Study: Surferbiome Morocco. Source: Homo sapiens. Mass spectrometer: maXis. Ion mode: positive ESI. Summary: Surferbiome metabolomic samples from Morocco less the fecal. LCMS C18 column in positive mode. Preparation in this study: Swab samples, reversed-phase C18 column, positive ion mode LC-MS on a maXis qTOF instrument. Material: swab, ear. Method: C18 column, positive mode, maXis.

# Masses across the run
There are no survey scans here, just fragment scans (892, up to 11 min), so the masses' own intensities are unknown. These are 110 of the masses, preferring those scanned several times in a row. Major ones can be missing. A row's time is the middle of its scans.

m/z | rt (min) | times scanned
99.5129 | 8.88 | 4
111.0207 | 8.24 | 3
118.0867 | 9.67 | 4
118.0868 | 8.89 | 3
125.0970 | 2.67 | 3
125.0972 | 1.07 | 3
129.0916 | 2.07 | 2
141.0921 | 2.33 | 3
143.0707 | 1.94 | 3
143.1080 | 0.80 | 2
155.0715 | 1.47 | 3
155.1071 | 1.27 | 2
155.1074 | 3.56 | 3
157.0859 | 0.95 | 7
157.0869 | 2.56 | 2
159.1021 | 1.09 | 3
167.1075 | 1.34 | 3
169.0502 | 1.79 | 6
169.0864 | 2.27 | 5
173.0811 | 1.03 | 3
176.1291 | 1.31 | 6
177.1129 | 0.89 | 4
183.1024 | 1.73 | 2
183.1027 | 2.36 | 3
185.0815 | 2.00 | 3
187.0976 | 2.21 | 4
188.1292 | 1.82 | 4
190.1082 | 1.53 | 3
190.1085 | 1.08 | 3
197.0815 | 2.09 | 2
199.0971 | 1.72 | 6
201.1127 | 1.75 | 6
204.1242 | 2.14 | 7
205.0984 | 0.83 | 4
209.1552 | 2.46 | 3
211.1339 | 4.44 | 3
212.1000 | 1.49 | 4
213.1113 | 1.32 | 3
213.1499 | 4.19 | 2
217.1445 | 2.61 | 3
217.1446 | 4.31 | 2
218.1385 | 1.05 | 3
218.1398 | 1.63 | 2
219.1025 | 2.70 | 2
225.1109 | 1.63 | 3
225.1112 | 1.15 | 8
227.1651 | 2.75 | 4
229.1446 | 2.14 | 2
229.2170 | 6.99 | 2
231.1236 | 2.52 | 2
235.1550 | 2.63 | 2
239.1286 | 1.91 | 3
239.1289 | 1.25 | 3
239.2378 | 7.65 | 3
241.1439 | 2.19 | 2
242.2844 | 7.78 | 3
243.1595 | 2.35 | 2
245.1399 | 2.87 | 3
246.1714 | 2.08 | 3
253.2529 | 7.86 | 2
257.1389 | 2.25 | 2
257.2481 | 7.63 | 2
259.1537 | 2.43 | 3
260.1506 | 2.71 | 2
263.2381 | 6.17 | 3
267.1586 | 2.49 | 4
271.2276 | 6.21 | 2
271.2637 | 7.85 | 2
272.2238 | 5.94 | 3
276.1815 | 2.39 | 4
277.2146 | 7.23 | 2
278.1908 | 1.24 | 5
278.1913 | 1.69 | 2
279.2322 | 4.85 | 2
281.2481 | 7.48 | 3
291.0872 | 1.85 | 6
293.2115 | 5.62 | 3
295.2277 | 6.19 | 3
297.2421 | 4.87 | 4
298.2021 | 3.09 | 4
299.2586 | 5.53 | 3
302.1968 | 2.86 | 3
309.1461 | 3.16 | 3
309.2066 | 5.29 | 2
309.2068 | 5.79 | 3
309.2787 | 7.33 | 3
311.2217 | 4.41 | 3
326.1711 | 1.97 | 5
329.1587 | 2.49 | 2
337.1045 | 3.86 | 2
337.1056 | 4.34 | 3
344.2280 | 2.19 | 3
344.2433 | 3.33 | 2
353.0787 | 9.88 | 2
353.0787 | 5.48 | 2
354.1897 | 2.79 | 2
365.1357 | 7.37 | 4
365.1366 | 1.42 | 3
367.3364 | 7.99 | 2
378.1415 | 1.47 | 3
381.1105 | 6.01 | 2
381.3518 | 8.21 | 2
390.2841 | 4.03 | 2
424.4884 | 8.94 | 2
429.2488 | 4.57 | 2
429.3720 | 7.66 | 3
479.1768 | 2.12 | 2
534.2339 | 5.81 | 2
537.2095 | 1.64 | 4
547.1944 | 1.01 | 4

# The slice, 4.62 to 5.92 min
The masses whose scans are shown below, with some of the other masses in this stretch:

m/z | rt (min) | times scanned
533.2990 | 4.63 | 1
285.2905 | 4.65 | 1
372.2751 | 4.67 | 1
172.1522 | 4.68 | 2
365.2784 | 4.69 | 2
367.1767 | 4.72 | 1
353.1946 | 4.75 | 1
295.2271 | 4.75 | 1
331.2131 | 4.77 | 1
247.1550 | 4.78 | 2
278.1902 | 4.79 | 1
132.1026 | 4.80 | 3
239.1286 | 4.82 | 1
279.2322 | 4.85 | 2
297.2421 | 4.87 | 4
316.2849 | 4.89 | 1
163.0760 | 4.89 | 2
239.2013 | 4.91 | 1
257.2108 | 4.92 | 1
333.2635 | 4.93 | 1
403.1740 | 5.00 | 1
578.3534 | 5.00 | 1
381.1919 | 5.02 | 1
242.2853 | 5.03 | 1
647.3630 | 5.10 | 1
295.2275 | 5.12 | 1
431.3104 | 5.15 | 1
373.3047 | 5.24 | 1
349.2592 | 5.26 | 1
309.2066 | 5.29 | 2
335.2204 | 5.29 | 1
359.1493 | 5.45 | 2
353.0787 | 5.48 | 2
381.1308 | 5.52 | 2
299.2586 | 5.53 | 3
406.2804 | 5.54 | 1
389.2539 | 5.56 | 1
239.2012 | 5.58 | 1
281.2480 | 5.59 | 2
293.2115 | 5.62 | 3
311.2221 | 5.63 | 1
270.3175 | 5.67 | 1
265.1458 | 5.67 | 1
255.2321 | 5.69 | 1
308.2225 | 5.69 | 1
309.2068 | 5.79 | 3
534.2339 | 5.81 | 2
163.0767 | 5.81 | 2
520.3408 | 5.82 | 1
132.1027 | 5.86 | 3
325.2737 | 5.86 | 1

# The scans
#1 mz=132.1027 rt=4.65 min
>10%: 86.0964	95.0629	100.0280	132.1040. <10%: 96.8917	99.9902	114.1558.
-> Ion C6H14NO2+, likely [M+H]+ of C6H13NO2; structure open. Estimated probability 0.96. Likely class: Carboxylic acids and derivatives.
Peak formulas, by exact mass:
86.0964 C5H12N+ (loss of CH2O2)
132.1040 precursor
Structure candidates for C6H13NO2 [M+H]+, most likely first:
0.14 Isoleucine, CCC(C)C(N)C(=O)O
0.05 Leucine, CC(C)CC(N)C(=O)O
0.81 none of these

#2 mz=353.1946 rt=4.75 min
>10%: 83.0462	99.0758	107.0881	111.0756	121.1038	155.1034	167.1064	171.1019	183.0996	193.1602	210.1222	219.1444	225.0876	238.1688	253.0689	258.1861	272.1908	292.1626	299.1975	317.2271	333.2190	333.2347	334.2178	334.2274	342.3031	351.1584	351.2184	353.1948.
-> Ion formula probably C17H30NaO6+. This ion alone may not settle the call.

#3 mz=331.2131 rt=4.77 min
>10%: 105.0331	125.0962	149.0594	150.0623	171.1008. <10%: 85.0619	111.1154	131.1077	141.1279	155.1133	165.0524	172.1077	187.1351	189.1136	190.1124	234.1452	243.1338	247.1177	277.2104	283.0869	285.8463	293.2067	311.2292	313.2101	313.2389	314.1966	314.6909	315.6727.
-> Ion formula probably C17H31O6+. A better scan would help confirm this. Estimated probability 0.69.
Peak formulas, by exact mass:
105.0331 C7H5O+
125.0962 C8H13O+
131.1077 C7H15O2+
141.1279 C9H17O+
149.0594 C9H9O2+
187.1351 C10H19O3+
189.1136 C9H17O4+
247.1177 C11H19O6+ (loss of C6H12)

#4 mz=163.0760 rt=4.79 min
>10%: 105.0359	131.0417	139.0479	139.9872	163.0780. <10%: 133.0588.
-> Ion formula probably C10H11O2+. A better scan would help confirm this.

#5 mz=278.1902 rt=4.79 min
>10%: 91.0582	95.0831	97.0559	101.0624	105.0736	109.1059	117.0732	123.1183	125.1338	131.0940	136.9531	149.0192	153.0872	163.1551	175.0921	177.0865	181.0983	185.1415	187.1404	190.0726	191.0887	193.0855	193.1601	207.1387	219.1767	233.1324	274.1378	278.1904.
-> Ion formula probably C20H24N+. A better scan would help confirm this. Some main peaks are unassigned, so the spectrum may be mixed.

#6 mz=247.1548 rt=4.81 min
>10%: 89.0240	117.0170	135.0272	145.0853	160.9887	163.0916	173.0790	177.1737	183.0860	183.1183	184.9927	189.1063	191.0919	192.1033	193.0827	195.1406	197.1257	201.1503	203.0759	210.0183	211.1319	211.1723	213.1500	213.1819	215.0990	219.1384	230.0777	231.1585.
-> The ion is C12H23O5+. A better scan would help confirm this. Some main peaks are unassigned, so the spectrum may be mixed.

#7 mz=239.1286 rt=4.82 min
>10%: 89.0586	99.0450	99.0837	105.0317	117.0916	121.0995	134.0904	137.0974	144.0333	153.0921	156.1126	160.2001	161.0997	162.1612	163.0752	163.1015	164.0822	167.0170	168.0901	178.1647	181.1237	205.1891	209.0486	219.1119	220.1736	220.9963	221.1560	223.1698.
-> Ion formula probably C13H19O4+. A better scan would help confirm this. Some main peaks are unassigned, so the spectrum may be mixed.

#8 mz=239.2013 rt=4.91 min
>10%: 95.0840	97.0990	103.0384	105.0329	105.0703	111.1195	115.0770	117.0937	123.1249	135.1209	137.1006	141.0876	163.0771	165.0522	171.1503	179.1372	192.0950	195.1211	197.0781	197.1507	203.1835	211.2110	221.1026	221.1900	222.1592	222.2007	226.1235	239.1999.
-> Ion formula probably C15H27O2+. This ion alone may not settle the call. Some main peaks are unassigned, so the spectrum may be mixed.

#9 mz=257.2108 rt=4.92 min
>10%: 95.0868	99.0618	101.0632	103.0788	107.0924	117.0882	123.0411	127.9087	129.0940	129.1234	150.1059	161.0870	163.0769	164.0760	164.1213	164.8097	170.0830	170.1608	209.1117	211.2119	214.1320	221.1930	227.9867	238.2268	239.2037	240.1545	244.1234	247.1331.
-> Ion formula probably C15H29O3+. A better scan would help confirm this. Some main peaks are unassigned, so the spectrum may be mixed.

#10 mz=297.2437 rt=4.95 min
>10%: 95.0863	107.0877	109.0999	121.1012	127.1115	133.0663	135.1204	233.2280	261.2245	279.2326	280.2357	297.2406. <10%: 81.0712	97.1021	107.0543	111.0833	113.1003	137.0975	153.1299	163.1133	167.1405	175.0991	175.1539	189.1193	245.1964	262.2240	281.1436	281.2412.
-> The ion is C18H33O3+. Estimated probability 0.99.
Peak formulas, by exact mass:
81.0712 C6H9+
95.0863 C7H11+
97.1021 C7H13+
107.0877 C8H11+
121.1012 C9H13+
127.1115 C8H15O+
133.0663 C9H9O+
137.0975 C9H13O+
153.1299 C10H17O+
163.1133 C11H15O+
233.2280 C17H29+ (loss of CH2O2 + H2O)
261.2245 C18H29O+ (loss of 2 H2O)
279.2326 C18H31O2+ (loss of H2O)

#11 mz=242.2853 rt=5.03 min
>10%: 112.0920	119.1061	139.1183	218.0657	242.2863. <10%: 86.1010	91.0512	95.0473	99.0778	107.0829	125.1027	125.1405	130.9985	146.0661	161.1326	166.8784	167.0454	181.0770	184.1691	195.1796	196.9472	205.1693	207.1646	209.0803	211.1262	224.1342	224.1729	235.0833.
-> Ion formula probably C16H36N+.

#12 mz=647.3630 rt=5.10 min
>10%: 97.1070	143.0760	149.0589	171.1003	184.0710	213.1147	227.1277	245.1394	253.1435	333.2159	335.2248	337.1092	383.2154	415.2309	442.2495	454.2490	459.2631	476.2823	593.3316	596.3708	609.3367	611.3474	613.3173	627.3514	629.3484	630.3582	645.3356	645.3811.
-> Neutral losses: 2 H2O to 611.3474, 3 H2O to 593.3316. No confident formula. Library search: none.

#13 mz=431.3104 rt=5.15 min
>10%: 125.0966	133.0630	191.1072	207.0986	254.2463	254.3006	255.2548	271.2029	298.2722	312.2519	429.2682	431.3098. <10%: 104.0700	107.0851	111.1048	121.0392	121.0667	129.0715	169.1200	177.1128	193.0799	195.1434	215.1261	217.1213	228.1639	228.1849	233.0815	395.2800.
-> By mass alone: 129.0715 C10H9+, 104.0700 C4H10NO2+. No confident formula. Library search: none.

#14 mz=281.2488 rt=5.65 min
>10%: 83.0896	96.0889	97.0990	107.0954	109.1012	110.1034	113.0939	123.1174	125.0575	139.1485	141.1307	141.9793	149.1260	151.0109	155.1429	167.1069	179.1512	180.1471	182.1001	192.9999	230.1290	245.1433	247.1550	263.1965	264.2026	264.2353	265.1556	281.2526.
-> Ion formula probably C18H33O2+. Some main peaks are unassigned, so the spectrum may be mixed.

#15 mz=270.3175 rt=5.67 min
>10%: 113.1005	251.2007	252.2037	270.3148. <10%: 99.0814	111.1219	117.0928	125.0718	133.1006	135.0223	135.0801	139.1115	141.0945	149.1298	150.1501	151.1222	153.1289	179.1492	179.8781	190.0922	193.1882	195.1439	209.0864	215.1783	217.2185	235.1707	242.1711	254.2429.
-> Ion formula probably C18H40N+.

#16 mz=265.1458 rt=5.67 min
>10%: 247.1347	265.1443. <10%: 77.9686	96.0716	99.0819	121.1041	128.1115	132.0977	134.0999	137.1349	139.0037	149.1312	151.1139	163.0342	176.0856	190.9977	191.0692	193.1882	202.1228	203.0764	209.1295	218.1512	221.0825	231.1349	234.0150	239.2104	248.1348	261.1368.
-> Ion C15H21O4+, likely [M+H]+ of C15H20O4; structure open.

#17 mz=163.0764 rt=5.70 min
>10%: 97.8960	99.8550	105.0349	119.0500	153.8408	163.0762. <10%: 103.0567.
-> Ion C10H11O2+, likely [M+H]+ of C10H10O2; structure open. Estimated probability 0.97.
Peak formulas, by exact mass:
103.0567 C8H7+ (loss of C2H4O2)
105.0349 C7H5O+ (loss of C3H6O)
119.0500 C8H7O+ (loss of C2H4O)
163.0762 precursor
Structure candidates for C10H10O2 [M+H]+, most likely first:
0.39 Benzoylacetone, CC(=O)CC(=O)c1ccccc1
0.06 Spiro[bicyclo[4.2.0]octa-1,3,5-triene-7,2'-[1,3]dioxolane], c1ccc2c(c1)CC21OCCO1
0.05 Allyl benzoate, C=CCOC(=O)c1ccccc1
0.50 none of these

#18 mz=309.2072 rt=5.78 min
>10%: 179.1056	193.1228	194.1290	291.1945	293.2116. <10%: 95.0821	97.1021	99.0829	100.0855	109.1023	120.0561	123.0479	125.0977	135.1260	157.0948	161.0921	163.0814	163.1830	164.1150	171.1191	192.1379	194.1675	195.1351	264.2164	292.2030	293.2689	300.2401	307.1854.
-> Ion formula probably C18H29O4+. A better scan would help confirm this.

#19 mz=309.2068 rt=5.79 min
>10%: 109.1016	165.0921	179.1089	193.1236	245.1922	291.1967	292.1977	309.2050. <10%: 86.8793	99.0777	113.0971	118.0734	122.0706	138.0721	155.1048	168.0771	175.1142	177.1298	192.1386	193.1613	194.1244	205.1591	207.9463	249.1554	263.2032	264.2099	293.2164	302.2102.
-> The ion is C18H29O4+. Estimated probability 1.00.
Peak formulas, by exact mass:
109.1016 C8H13+
113.0971 C7H13O+
165.0921 C10H13O2+
175.1142 C12H15O+
177.1298 C12H17O+
179.1089 C11H15O2+
193.1236 C12H17O2+
193.1613 C13H21O+
205.1591 C14H21O+
245.1922 C17H25O+ (loss of CH2O2 + H2O)
263.2032 C17H27O2+ (loss of CH2O2)
291.1967 C18H27O3+ (loss of H2O)

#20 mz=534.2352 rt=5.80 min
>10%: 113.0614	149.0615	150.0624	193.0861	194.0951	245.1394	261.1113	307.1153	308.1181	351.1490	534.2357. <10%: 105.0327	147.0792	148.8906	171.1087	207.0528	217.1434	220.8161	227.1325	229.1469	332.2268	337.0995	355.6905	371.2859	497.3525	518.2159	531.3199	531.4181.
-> Ion C27H36NO10+, likely [M+NH4]+ of C27H32O10; structure open. Estimated probability 0.90. Likely class: Benzene and substituted derivatives. A better scan would help confirm this.
Peak formulas, by exact mass:
105.0327 C7H5O+
113.0614 C6H9O2+
149.0615 C9H9O2+
193.0861 C11H13O3+
207.0528 C7H11O7+
217.1434 C11H21O4+
229.1469 C12H21O4+
245.1394 C12H21O5+
332.2268 C20H30NO3+
351.1490 C18H23O7+
534.2357 precursor
Structure candidates for C27H32O10 [M+NH4]+, most likely first:
0.18 O=C(CCCC(=O)OCCOCCOC(=O)c1ccccc1)OCCOCCOC(=O)c1ccccc1 (in silico)
0.82 none of these

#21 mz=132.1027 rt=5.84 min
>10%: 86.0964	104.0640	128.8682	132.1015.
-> Ion C6H14NO2+, likely [M+H]+ of C6H13NO2; structure open. Estimated probability 0.92. Likely class: Carboxylic acids and derivatives.
Peak formulas, by exact mass:
86.0964 C5H12N+ (loss of CH2O2)
132.1015 precursor
Structure candidates for C6H13NO2 [M+H]+, most likely first:
0.26 Isoleucine, CCC(C)C(N)C(=O)O
0.05 Leucine, CC(C)CC(N)C(=O)O
0.69 none of these

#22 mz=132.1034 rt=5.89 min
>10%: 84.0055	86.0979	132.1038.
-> Ion C6H14NO2+, likely [M+H]+ of C6H13NO2; structure open. Estimated probability 0.92. Likely class: Carboxylic acids and derivatives. A better scan would help confirm this.
Peak formulas, by exact mass:
86.0979 C5H12N+ (loss of CH2O2)
132.1038 precursor
Structure candidates for C6H13NO2 [M+H]+, most likely first:
0.21 Leucine, CC(C)CC(N)C(=O)O
0.04 Isoleucine, CCC(C)C(N)C(=O)O
0.75 none of these

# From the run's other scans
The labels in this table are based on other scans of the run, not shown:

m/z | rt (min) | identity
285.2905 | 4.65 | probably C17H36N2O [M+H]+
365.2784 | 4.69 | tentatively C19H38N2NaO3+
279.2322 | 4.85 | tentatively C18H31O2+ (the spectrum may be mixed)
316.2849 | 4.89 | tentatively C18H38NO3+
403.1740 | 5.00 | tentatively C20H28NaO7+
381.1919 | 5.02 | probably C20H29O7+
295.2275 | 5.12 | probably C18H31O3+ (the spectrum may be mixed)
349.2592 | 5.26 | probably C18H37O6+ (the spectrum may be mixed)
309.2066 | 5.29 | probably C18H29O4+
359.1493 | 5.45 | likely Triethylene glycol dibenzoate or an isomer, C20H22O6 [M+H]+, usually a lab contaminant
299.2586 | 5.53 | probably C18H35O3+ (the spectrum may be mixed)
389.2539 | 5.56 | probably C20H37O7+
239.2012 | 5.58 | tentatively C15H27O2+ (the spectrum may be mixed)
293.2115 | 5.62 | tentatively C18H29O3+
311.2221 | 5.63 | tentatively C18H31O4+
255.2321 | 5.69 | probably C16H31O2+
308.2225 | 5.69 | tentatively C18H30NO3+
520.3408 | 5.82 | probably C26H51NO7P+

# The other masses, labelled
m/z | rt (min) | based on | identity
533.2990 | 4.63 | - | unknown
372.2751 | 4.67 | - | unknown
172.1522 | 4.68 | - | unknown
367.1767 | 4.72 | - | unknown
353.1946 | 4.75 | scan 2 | tentatively C17H30NaO6+
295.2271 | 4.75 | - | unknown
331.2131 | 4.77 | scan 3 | tentatively C17H31O6+
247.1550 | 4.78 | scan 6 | probably C12H23O5+ (the spectrum may be mixed)
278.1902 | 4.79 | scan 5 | tentatively C20H24N+ (the spectrum may be mixed)
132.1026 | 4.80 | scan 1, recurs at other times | probably C6H13NO2 [M+H]+ (perhaps background, or a peak's tail)
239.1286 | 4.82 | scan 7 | tentatively C13H19O4+ (the spectrum may be mixed)
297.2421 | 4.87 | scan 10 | C18H33O3+
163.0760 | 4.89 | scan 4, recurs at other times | tentatively C10H11O2+ (perhaps background, or a peak's tail)
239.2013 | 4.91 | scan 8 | tentatively C15H27O2+ (the spectrum may be mixed)
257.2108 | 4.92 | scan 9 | tentatively C15H29O3+ (the spectrum may be mixed)
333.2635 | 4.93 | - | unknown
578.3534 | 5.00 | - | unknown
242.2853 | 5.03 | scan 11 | tentatively C16H36N+
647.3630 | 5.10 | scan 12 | unknown
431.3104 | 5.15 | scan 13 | unknown
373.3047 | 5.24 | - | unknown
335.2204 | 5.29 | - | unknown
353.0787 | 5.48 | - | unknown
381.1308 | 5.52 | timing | probably [M+Na]+ of the molecule that gives 359.1493 (likely Triethylene glycol dibenzoate or an isomer), usually a lab contaminant
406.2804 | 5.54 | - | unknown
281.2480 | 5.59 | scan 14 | tentatively C18H33O2+ (the spectrum may be mixed)
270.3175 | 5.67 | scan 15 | tentatively C18H40N+
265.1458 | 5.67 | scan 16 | probably C15H20O4 [M+H]+
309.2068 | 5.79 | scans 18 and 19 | tentatively C18H29O4+
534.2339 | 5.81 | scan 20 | probably C27H32O10 [M+NH4]+
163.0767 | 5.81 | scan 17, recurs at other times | probably C10H10O2 [M+H]+ (perhaps background, or a peak's tail)
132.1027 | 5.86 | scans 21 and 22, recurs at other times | probably C6H13NO2 [M+H]+ (perhaps background, or a peak's tail)
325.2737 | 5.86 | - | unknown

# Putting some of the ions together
- At 5.45 min, 2 masses probably come from one molecule, likely Triethylene glycol dibenzoate or an isomer (C20H22O6), usually a lab contaminant: 359.1493 [M+H]+ and 381.1308 [M+Na]+.